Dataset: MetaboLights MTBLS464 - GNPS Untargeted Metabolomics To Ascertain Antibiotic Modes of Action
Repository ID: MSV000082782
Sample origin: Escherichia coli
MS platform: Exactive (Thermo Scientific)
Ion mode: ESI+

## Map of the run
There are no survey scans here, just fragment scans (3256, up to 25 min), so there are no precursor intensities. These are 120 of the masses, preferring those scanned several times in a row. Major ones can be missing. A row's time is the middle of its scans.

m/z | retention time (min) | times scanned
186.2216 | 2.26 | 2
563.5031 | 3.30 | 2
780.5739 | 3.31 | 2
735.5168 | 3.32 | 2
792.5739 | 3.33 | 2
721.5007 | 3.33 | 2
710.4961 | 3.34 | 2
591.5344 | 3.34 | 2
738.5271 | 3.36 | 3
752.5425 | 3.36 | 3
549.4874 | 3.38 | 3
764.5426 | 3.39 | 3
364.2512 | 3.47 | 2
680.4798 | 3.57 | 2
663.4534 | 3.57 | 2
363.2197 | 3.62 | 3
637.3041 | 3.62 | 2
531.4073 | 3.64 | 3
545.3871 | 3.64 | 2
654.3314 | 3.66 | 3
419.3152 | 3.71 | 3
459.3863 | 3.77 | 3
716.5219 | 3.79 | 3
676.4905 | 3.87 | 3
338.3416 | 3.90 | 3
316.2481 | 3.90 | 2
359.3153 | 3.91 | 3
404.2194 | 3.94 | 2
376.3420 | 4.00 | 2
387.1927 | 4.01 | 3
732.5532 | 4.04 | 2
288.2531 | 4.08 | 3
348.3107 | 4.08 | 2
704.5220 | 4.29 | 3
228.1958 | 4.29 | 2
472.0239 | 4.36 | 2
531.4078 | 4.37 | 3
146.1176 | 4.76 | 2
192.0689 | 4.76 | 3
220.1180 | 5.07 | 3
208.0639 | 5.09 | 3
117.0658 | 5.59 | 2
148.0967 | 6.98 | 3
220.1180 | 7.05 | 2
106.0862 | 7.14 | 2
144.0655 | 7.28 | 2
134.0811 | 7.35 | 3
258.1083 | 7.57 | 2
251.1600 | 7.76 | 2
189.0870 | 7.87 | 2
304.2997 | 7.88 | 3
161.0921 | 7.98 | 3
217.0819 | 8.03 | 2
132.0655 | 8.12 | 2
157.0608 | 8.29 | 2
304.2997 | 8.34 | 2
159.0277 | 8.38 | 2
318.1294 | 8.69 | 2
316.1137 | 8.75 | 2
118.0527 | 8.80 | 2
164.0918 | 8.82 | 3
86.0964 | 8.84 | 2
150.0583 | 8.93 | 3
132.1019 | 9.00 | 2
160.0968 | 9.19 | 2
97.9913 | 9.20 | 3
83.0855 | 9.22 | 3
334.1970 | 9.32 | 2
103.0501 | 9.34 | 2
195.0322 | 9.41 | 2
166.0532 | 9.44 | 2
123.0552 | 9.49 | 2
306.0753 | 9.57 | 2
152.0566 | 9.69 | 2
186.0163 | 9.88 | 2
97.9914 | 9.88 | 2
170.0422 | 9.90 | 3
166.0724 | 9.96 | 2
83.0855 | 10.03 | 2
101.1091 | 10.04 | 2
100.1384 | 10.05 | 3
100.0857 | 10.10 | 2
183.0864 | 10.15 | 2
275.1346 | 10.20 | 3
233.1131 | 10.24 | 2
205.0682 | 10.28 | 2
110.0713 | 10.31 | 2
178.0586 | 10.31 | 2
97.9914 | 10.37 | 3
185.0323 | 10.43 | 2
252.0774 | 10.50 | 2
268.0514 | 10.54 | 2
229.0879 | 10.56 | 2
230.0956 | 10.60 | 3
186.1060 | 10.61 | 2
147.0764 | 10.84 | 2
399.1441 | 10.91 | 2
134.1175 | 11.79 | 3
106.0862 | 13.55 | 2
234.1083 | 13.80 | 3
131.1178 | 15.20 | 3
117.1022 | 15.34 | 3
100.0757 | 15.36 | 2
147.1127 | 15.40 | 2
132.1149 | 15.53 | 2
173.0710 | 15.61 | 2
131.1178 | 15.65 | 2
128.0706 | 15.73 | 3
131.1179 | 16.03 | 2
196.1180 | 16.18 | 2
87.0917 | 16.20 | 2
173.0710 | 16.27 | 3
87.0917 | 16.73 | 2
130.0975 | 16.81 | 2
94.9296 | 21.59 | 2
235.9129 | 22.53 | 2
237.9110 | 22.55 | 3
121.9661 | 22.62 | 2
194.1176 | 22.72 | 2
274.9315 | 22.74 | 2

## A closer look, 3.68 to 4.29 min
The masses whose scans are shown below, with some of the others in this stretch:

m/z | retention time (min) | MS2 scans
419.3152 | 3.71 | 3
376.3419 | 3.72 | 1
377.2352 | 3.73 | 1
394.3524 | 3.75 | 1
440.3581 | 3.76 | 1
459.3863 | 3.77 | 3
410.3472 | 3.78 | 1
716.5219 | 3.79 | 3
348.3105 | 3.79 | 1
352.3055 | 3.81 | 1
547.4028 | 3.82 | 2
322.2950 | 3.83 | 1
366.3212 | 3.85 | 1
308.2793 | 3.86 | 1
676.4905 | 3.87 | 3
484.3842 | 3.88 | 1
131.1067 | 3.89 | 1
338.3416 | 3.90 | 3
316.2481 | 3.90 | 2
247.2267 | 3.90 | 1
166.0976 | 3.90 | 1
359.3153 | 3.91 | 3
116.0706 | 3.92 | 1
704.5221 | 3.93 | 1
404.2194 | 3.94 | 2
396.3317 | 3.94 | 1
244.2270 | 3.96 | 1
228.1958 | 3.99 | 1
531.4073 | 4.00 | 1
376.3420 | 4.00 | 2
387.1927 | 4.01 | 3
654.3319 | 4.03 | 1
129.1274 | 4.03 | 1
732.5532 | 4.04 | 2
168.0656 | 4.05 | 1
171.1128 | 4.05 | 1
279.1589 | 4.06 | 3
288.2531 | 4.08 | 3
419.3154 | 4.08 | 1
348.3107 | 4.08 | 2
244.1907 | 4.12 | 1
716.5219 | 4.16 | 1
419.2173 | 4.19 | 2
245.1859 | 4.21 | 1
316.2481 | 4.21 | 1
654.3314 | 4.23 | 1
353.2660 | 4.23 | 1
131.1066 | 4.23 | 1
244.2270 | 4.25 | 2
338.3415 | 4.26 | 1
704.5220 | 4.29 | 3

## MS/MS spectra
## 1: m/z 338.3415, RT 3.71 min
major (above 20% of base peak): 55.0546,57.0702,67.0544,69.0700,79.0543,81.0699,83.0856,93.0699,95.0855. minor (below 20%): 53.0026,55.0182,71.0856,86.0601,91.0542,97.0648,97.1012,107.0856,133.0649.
Composition C22H44NO+; not identified further. Confidence 1.00.
Peak assignments: 53.0026 C3HO+; 55.0182 C3H3O+; 55.0546 C4H7+; 57.0702 C4H9+; 67.0544 C5H7+; 69.0700 C5H9+; 71.0856 C5H11+; 79.0543 C6H7+; 81.0699 C6H9+; 83.0856 C6H11+; 86.0601 C4H8NO+; 91.0542 C7H7+; 93.0699 C7H9+; 95.0855 C7H11+; 97.0648 C6H9O+; 97.1012 C7H13+; 107.0856 C8H11+

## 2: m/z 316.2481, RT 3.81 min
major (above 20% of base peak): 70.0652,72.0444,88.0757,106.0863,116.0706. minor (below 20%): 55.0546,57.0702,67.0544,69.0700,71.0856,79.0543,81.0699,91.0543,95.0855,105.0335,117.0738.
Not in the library, but it fragments like aminoadipic-acid-C12:0 (CCCCCCCCCCCC(=O)NC(CCCC(=O)O)C(=O)O) offset by -27.9949 = -CO. Formula C17H33NO4, [M+H]+. The formula is firmer than the structure.
Peak assignments: 55.0546 C4H7+; 57.0702 C4H9+; 67.0544 C5H7+; 69.0700 C5H9+; 70.0652 C4H8N+; 71.0856 C5H11+; 81.0699 C6H9+; 88.0757 C4H10NO+; 95.0855 C7H11+; 116.0706 C5H10NO2+

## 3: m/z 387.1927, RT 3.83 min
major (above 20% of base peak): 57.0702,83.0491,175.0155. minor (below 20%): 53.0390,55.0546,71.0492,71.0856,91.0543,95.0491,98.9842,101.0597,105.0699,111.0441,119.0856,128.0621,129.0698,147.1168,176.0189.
C19H32O6P+; most likely C19H31O6P as [M+H]+. No structure assigned. Confidence 0.72.
Structure candidates for C19H31O6P [M+H]+, most likely first: CC(C)(C)c1ccc(OP2(=O)OCC(CO)(CO)CO2)c(C(C)(C)C)c1 (in silico) (0.17); something else (0.83)
Peak assignments: 53.0390 C4H5+; 55.0546 C4H7+; 57.0702 C4H9+; 71.0492 C4H7O+; 83.0491 C5H7O+; 91.0543 C7H7+; 95.0491 C6H7O+; 98.9842 H4O4P+; 101.0597 C5H9O2+; 105.0699 C8H9+; 129.0698 C10H9+; 147.1168 C11H15+; 175.0155 C6H8O4P+

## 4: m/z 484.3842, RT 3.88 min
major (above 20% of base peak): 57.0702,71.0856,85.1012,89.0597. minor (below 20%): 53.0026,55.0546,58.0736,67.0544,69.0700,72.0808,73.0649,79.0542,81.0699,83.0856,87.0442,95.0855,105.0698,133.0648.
C24H54NO8+; most likely C24H50O8 as [M+NH4]+. No structure assigned. Confidence 0.88.
Structure candidates for C24H50O8 [M+NH4]+, most likely first: CCCCCCCCCCOCCOCCOCCOCCOCCOCCOCCO (0.50); CC(C)CCCCCCCOCCOCCOCCOCCOCCOCCOCCO (0.05); CCCCCCCCOCCOCCOCCOCCOCCOCCOCCOCC (0.04); something else (0.41)
Peak assignments: 53.0026 C3HO+; 55.0546 C4H7+; 57.0702 C4H9+; 67.0544 C5H7+; 69.0700 C5H9+; 71.0856 C5H11+; 73.0649 C4H9O+; 79.0542 C6H7+; 81.0699 C6H9+; 83.0856 C6H11+; 85.1012 C6H13+; 87.0442 C4H7O2+; 89.0597 C4H9O2+; 95.0855 C7H11+; 105.0698 C8H9+; 133.0648 C9H9O+

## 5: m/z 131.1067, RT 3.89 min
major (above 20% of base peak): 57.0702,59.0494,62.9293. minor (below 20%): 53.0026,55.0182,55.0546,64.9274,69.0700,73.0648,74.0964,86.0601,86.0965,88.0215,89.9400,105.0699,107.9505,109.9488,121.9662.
C7H15O2+; most likely C7H14O2 as [M+H]+. No structure assigned. Much of the strong signal is not assigned to this ion.

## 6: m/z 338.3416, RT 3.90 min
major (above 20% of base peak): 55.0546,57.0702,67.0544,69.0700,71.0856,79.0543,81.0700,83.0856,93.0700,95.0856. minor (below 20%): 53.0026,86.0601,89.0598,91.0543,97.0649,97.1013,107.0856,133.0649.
Composition C22H44NO+; not identified further. Confidence 1.00.
Peak assignments: 53.0026 C3HO+; 55.0546 C4H7+; 57.0702 C4H9+; 67.0544 C5H7+; 69.0700 C5H9+; 71.0856 C5H11+; 79.0543 C6H7+; 81.0700 C6H9+; 83.0856 C6H11+; 86.0601 C4H8NO+; 91.0543 C7H7+; 93.0700 C7H9+; 95.0856 C7H11+; 97.0649 C6H9O+; 97.1013 C7H13+; 107.0856 C8H11+

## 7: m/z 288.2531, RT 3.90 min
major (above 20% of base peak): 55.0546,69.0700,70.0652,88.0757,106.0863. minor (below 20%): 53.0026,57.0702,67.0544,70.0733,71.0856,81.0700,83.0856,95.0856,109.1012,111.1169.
Composition C16H34NO3+; not identified further. Confidence 1.00.
Peak assignments: 53.0026 C3HO+; 55.0546 C4H7+; 57.0702 C4H9+; 67.0544 C5H7+; 69.0700 C5H9+; 70.0652 C4H8N+; 71.0856 C5H11+; 83.0856 C6H11+; 88.0757 C4H10NO+; 95.0856 C7H11+; 106.0863 C4H12NO2+

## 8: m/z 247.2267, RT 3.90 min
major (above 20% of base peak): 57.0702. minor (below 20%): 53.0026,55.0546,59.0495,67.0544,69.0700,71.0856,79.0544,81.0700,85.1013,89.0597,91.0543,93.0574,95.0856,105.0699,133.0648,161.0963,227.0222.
C14H31O3+; most likely C14H30O3 as [M+H]+. No structure assigned. Confidence 0.93.
Peak assignments: 55.0546 C4H7+; 57.0702 C4H9+; 59.0495 C3H7O+; 67.0544 C5H7+; 69.0700 C5H9+; 71.0856 C5H11+; 79.0544 C6H7+; 81.0700 C6H9+; 85.1013 C6H13+; 95.0856 C7H11+

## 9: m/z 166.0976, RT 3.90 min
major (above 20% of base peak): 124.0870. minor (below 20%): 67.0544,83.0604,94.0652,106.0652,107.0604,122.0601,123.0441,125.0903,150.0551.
C8H12N3O+; most likely C8H11N3O as [M+H]+. No structure assigned. Confidence 1.00.
Peak assignments: 67.0544 C5H7+; 83.0604 C4H7N2+; 94.0652 C6H8N+; 107.0604 C6H7N2+; 122.0601 C7H8NO+; 124.0870 C6H10N3+

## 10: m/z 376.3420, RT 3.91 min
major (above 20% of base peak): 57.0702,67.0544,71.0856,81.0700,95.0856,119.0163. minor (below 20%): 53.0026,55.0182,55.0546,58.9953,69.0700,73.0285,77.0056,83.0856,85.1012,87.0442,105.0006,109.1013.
Tentatively the lipid MG 18:0 (C21H42O4, [M+NH4]+). Confidence 0.51.
Peak assignments: 53.0026 C3HO+; 55.0182 C3H3O+; 55.0546 C4H7+; 57.0702 C4H9+; 67.0544 C5H7+; 69.0700 C5H9+; 71.0856 C5H11+; 73.0285 C3H5O2+; 81.0700 C6H9+; 83.0856 C6H11+; 85.1012 C6H13+; 87.0442 C4H7O2+; 95.0856 C7H11+; 109.1013 C8H13+

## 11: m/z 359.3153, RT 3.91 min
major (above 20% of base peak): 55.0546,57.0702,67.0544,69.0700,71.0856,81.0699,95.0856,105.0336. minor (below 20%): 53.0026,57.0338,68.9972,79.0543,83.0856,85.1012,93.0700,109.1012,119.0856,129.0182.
Tentative: MG 18:0 (C21H42O4, [M+H]+).
Peak assignments: 53.0026 C3HO+; 55.0546 C4H7+; 57.0338 C3H5O+; 57.0702 C4H9+; 67.0544 C5H7+; 69.0700 C5H9+; 71.0856 C5H11+; 79.0543 C6H7+; 81.0699 C6H9+; 83.0856 C6H11+; 85.1012 C6H13+; 93.0700 C7H9+; 95.0856 C7H11+; 109.1012 C8H13+; 119.0856 C9H11+

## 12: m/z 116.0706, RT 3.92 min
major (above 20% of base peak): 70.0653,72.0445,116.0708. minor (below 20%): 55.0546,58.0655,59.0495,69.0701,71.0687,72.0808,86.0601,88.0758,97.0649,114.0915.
Tentatively Proline, O=C(O)C1CCCN1 or a related isomer (C5H9NO2, [M+H]+). Confidence 0.56. Likely class: Carboxylic acids and derivatives.
Structure candidates for C5H9NO2 [M+H]+, most likely first: Proline, O=C(O)C1CCCN1 (0.39); something else (0.61)
Peak assignments: 59.0495 C3H7O+; 70.0653 C4H8N+; 72.0445 C3H6NO+; 86.0601 C4H8NO+; 88.0758 C4H10NO+; 116.0708 precursor

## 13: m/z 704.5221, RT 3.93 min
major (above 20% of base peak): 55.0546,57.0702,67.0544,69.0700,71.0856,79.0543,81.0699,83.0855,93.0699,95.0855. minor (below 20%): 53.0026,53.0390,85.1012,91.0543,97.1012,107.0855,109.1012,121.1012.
Composition C38H75NO8P+; not identified further. Confidence 1.00. Likely class: Glycerophospholipids.
Peak assignments: 53.0026 C3HO+; 53.0390 C4H5+; 55.0546 C4H7+; 57.0702 C4H9+; 67.0544 C5H7+; 69.0700 C5H9+; 71.0856 C5H11+; 79.0543 C6H7+; 81.0699 C6H9+; 83.0855 C6H11+; 85.1012 C6H13+; 91.0543 C7H7+; 93.0699 C7H9+; 95.0855 C7H11+; 97.1012 C7H13+; 107.0855 C8H11+; 109.1012 C8H13+; 121.1012 C9H13+

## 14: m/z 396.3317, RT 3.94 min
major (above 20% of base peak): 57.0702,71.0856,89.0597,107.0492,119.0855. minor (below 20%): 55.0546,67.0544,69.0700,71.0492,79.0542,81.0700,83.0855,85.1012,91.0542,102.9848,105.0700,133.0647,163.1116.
Low-mass fragments fit 163.1116 C11H15O+, 119.0855 C9H11+, 107.0492 C7H7O+, 105.0700 C8H9+, 91.0542 C7H7+, 89.0597 C4H9O2+, 85.1012 C6H13+, 83.0855 C6H11+, 81.0700 C6H9+, 79.0542 C6H7+, 71.0856 C5H11+, 71.0492 C4H7O+, 69.0700 C5H9+, 67.0544 C5H7+, 57.0702 C4H9+, 55.0546 C4H7+. Often a marker: 89.0597 (polyethylene glycol unit); isomers are possible.

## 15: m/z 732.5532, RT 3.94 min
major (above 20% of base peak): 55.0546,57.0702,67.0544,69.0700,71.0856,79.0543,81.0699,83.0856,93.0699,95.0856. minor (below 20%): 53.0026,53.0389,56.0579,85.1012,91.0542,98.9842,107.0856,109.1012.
Composition C40H79NO8P+; not identified further. Confidence 0.91. Likely class: Glycerophospholipids.
Peak assignments: 53.0026 C3HO+; 53.0389 C4H5+; 55.0546 C4H7+; 57.0702 C4H9+; 67.0544 C5H7+; 69.0700 C5H9+; 71.0856 C5H11+; 79.0543 C6H7+; 81.0699 C6H9+; 83.0856 C6H11+; 85.1012 C6H13+; 91.0542 C7H7+; 93.0699 C7H9+; 95.0856 C7H11+; 98.9842 H4O4P+; 107.0856 C8H11+; 109.1012 C8H13+

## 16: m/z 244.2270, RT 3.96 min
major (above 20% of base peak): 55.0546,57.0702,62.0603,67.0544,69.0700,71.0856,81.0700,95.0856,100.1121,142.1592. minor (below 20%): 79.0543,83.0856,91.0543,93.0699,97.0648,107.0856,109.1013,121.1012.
N-acylethanolamine; NAE 12:0; C14H29NO2; [M+H]+.
Peak assignments: 55.0546 C4H7+; 57.0702 C4H9+; 62.0603 C2H8NO+; 67.0544 C5H7+; 69.0700 C5H9+; 71.0856 C5H11+; 79.0543 C6H7+; 81.0700 C6H9+; 83.0856 C6H11+; 91.0543 C7H7+; 93.0699 C7H9+; 95.0856 C7H11+; 97.0648 C6H9O+; 100.1121 C6H14N+; 107.0856 C8H11+; 109.1013 C8H13+; 121.1012 C9H13+; 142.1592 C9H20N+

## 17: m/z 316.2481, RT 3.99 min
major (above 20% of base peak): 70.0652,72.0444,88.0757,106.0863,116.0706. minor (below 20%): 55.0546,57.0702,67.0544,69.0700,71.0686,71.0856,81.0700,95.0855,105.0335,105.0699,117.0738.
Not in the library, but it fragments like aminoadipic-acid-C12:0 (CCCCCCCCCCCC(=O)NC(CCCC(=O)O)C(=O)O) offset by -27.9949 = -CO. Ion C17H34NO4+, neutral C17H33NO4. The scaffold is a hypothesis.
Peak assignments: 55.0546 C4H7+; 57.0702 C4H9+; 67.0544 C5H7+; 69.0700 C5H9+; 70.0652 C4H8N+; 71.0856 C5H11+; 81.0700 C6H9+; 88.0757 C4H10NO+; 95.0855 C7H11+; 116.0706 C5H10NO2+

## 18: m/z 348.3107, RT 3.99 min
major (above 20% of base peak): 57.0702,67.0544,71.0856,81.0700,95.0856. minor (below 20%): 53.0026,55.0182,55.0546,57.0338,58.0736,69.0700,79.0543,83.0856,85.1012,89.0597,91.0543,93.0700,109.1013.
Tentatively the lipid MG 16:0 (C19H38O4, [M+NH4]+). Confidence 0.66.
Peak assignments: 53.0026 C3HO+; 55.0182 C3H3O+; 55.0546 C4H7+; 57.0338 C3H5O+; 57.0702 C4H9+; 67.0544 C5H7+; 69.0700 C5H9+; 71.0856 C5H11+; 79.0543 C6H7+; 81.0700 C6H9+; 83.0856 C6H11+; 85.1012 C6H13+; 91.0543 C7H7+; 93.0700 C7H9+; 95.0856 C7H11+; 109.1013 C8H13+

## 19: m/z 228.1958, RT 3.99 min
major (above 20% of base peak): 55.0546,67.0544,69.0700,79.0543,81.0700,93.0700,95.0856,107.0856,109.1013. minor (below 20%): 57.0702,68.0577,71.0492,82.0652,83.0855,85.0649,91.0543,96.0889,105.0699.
Composition C13H26NO2+; not identified further. Confidence 1.00.
Structure candidates for C13H25NO2 [M+H]+, most likely first: 13-aminotridec-8-enoic acid, NCCCCC=CCCCCCCC(=O)O (0.23); 12-oxotridecanamide, CC(=O)CCCCCCCCCCC(N)=O (0.17); something else (0.60)
Peak assignments: 55.0546 C4H7+; 57.0702 C4H9+; 67.0544 C5H7+; 69.0700 C5H9+; 71.0492 C4H7O+; 79.0543 C6H7+; 81.0700 C6H9+; 82.0652 C5H8N+; 83.0855 C6H11+; 85.0649 C5H9O+; 91.0543 C7H7+; 93.0700 C7H9+; 95.0856 C7H11+; 105.0699 C8H9+; 107.0856 C8H11+; 109.1013 C8H13+

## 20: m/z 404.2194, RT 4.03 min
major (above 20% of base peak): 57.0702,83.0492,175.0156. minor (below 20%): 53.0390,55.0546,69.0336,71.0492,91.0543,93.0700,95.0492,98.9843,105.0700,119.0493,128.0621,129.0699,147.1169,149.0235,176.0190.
This mass peaks at the same time as that of scan 3, and the two masses fit one molecule, C19H31O6P, as [M+H]+ there and [M+NH4]+ here. That would make the ion C19H35NO6P+.
Peak assignments: 53.0390 C4H5+; 55.0546 C4H7+; 57.0702 C4H9+; 71.0492 C4H7O+; 83.0492 C5H7O+; 91.0543 C7H7+; 93.0700 C7H9+; 105.0700 C8H9+; 147.1169 C11H15+; 175.0156 C6H8O4P+

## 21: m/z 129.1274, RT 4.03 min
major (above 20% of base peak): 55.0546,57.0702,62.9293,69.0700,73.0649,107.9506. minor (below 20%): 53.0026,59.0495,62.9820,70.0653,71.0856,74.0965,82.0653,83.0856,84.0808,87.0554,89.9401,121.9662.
C8H17O+; most likely C8H16O as [M+H]+. No structure assigned. Confidence 0.75.
Structure candidates for C8H16O [M+H]+, most likely first: 1-Octen-3-ol, C=CC(O)CCCCC (0.04); 2-Ethylhexanal, CCCCC(C=O)CC (0.04); 5-Methyl-3-heptanone, CCC(=O)CC(C)CC (0.04); Octanal, CCCCCCCC=O (0.04); 5-Methylheptan-2-one, CCC(C)CCC(C)=O (0.04); something else (0.80)
Peak assignments: 55.0546 C4H7+; 57.0702 C4H9+; 59.0495 C3H7O+; 69.0700 C5H9+; 71.0856 C5H11+; 73.0649 C4H9O+; 83.0856 C6H11+

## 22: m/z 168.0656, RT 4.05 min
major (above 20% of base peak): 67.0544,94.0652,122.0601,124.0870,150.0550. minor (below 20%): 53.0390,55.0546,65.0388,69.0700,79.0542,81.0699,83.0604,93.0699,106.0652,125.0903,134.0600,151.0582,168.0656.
Composition C8H10NO3+; not identified further. Confidence 1.00.
Peak assignments: 53.0390 C4H5+; 55.0546 C4H7+; 65.0388 C5H5+; 67.0544 C5H7+; 69.0700 C5H9+; 79.0542 C6H7+; 81.0699 C6H9+; 93.0699 C7H9+; 94.0652 C6H8N+; 106.0652 C7H8N+; 122.0601 C7H8NO+; 150.0550 C8H8NO2+; 168.0656 precursor

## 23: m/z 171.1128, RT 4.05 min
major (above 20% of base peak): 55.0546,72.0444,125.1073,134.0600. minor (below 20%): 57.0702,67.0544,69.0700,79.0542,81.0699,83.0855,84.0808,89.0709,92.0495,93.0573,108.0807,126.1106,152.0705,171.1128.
Composition C8H15N2O2+; not identified further. Confidence 1.00. Likely class: Carboxylic acids and derivatives.
Peak assignments: 55.0546 C4H7+; 57.0702 C4H9+; 67.0544 C5H7+; 69.0700 C5H9+; 72.0444 C3H6NO+; 79.0542 C6H7+; 81.0699 C6H9+; 83.0855 C6H11+; 84.0808 C5H10N+; 89.0709 C3H9N2O+; 92.0495 C6H6N+; 108.0807 C7H10N+; 125.1073 C7H13N2+; 171.1128 precursor

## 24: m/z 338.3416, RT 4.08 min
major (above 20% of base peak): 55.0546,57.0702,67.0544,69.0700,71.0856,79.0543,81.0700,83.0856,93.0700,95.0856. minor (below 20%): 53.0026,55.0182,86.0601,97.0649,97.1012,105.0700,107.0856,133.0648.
Composition C22H44NO+; not identified further. A better scan would help confirm this. Confidence 0.98.
Peak assignments: 53.0026 C3HO+; 55.0182 C3H3O+; 55.0546 C4H7+; 57.0702 C4H9+; 67.0544 C5H7+; 69.0700 C5H9+; 71.0856 C5H11+; 79.0543 C6H7+; 81.0700 C6H9+; 83.0856 C6H11+; 86.0601 C4H8NO+; 93.0700 C7H9+; 95.0856 C7H11+; 97.0649 C6H9O+; 97.1012 C7H13+; 105.0700 C8H9+; 107.0856 C8H11+

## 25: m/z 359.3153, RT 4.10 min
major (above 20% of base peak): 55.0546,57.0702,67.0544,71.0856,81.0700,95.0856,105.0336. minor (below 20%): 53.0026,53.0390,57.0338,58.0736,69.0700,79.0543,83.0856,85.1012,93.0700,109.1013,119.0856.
Level 3: C21H42O4 | [M+H]+ | MG 18:0 or isomer. Branching and the place of the chain on the backbone are not determined.
Peak assignments: 53.0026 C3HO+; 55.0546 C4H7+; 57.0338 C3H5O+; 57.0702 C4H9+; 67.0544 C5H7+; 69.0700 C5H9+; 71.0856 C5H11+; 79.0543 C6H7+; 81.0700 C6H9+; 83.0856 C6H11+; 85.1012 C6H13+; 93.0700 C7H9+; 95.0856 C7H11+; 109.1013 C8H13+; 119.0856 C9H11+

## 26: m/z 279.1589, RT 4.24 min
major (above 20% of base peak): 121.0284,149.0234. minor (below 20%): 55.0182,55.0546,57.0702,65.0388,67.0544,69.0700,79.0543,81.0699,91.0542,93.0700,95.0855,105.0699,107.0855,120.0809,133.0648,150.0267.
Tentatively Dibutyl phthalate, CCCCOC(=O)c1ccccc1C(=O)OCCCC or a related isomer (C16H22O4, [M+H]+). Confidence 0.53.
Peak assignments: 55.0546 C4H7+; 57.0702 C4H9+; 65.0388 C5H5+; 67.0544 C5H7+; 69.0700 C5H9+; 79.0543 C6H7+; 81.0699 C6H9+; 91.0542 C7H7+; 93.0700 C7H9+; 95.0855 C7H11+; 105.0699 C8H9+; 107.0855 C8H11+; 121.0284 C7H5O2+; 133.0648 C9H9O+; 149.0234 C8H5O3+

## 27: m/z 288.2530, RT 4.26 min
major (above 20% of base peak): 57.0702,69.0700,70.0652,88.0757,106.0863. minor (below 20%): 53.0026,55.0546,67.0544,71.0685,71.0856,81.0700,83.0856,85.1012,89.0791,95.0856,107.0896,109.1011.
Tentative composition C16H34NO3+. A better scan would help confirm this. Confidence 0.89.
Peak assignments: 53.0026 C3HO+; 55.0546 C4H7+; 57.0702 C4H9+; 67.0544 C5H7+; 69.0700 C5H9+; 70.0652 C4H8N+; 71.0856 C5H11+; 81.0700 C6H9+; 88.0757 C4H10NO+; 95.0856 C7H11+; 106.0863 C4H12NO2+

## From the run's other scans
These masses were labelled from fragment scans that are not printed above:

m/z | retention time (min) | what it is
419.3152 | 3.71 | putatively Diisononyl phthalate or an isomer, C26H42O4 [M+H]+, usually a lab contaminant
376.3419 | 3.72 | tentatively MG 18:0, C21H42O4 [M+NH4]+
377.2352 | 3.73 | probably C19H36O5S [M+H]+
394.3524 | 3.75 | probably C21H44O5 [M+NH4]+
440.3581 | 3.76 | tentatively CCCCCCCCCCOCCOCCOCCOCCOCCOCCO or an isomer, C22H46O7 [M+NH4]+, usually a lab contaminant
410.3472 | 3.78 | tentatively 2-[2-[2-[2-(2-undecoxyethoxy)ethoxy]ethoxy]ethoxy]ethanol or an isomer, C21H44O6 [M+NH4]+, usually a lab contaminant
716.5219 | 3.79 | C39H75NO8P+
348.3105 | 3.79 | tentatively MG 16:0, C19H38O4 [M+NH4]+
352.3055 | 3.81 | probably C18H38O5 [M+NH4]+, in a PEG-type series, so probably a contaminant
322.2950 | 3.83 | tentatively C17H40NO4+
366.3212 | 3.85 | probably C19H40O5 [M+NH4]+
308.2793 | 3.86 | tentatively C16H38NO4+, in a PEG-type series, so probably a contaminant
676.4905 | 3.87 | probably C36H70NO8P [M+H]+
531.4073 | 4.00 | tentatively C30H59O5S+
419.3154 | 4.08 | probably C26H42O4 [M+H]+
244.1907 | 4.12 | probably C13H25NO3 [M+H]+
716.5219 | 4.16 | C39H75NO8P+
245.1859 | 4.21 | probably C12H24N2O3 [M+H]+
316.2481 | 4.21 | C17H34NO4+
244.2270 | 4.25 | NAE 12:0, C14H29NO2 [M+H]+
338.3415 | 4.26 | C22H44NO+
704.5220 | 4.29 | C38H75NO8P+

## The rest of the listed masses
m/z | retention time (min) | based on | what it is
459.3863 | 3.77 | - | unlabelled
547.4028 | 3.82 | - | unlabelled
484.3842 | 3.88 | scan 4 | probably C24H50O8 [M+NH4]+, in a PEG-type series, so probably a contaminant
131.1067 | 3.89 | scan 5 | probably C7H14O2 [M+H]+ (the spectrum may be mixed)
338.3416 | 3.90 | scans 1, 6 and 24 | C22H44NO+
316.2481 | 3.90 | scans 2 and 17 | probably C17H33NO4 [M+H]+
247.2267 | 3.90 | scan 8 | probably C14H30O3 [M+H]+
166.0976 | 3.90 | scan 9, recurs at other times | probably C8H11N3O [M+H]+ (perhaps background, or a peak's tail)
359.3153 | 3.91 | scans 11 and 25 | tentatively MG 18:0 or an isomer, C21H42O4 [M+H]+
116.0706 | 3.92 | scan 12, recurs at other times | tentatively Proline or an isomer, C5H9NO2 [M+H]+ (perhaps background, or a peak's tail)
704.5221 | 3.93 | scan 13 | C38H75NO8P+
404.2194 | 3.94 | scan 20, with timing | probably [M+NH4]+ of the molecule that gives 387.1927 (C19H31O6P)
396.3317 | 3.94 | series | likely an ethoxylated polymer, in a series 44.026 Da apart in neutral mass
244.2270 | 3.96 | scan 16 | NAE 12:0, C14H29NO2 [M+H]+
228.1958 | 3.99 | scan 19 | C13H26NO2+
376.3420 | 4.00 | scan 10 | tentatively MG 18:0, C21H42O4 [M+NH4]+
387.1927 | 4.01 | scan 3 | probably C19H31O6P [M+H]+
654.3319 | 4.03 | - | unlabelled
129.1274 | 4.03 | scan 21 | probably C8H16O [M+H]+
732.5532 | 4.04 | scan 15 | C40H79NO8P+
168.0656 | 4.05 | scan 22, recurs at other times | C8H10NO3+ (perhaps background, or a peak's tail)
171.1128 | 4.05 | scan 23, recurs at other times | C8H15N2O2+ (perhaps background, or a peak's tail)
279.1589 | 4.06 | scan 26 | tentatively Dibutyl phthalate or an isomer, C16H22O4 [M+H]+, usually a lab contaminant
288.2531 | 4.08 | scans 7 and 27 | C16H34NO3+
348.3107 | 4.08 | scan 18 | tentatively MG 16:0, C19H38O4 [M+NH4]+
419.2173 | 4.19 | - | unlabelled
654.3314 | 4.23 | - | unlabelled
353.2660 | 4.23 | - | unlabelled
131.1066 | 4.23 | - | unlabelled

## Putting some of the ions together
- At 4.01 min, 2 masses probably come from one molecule, C19H31O6P: 387.1927 [M+H]+ and 404.2194 [M+NH4]+.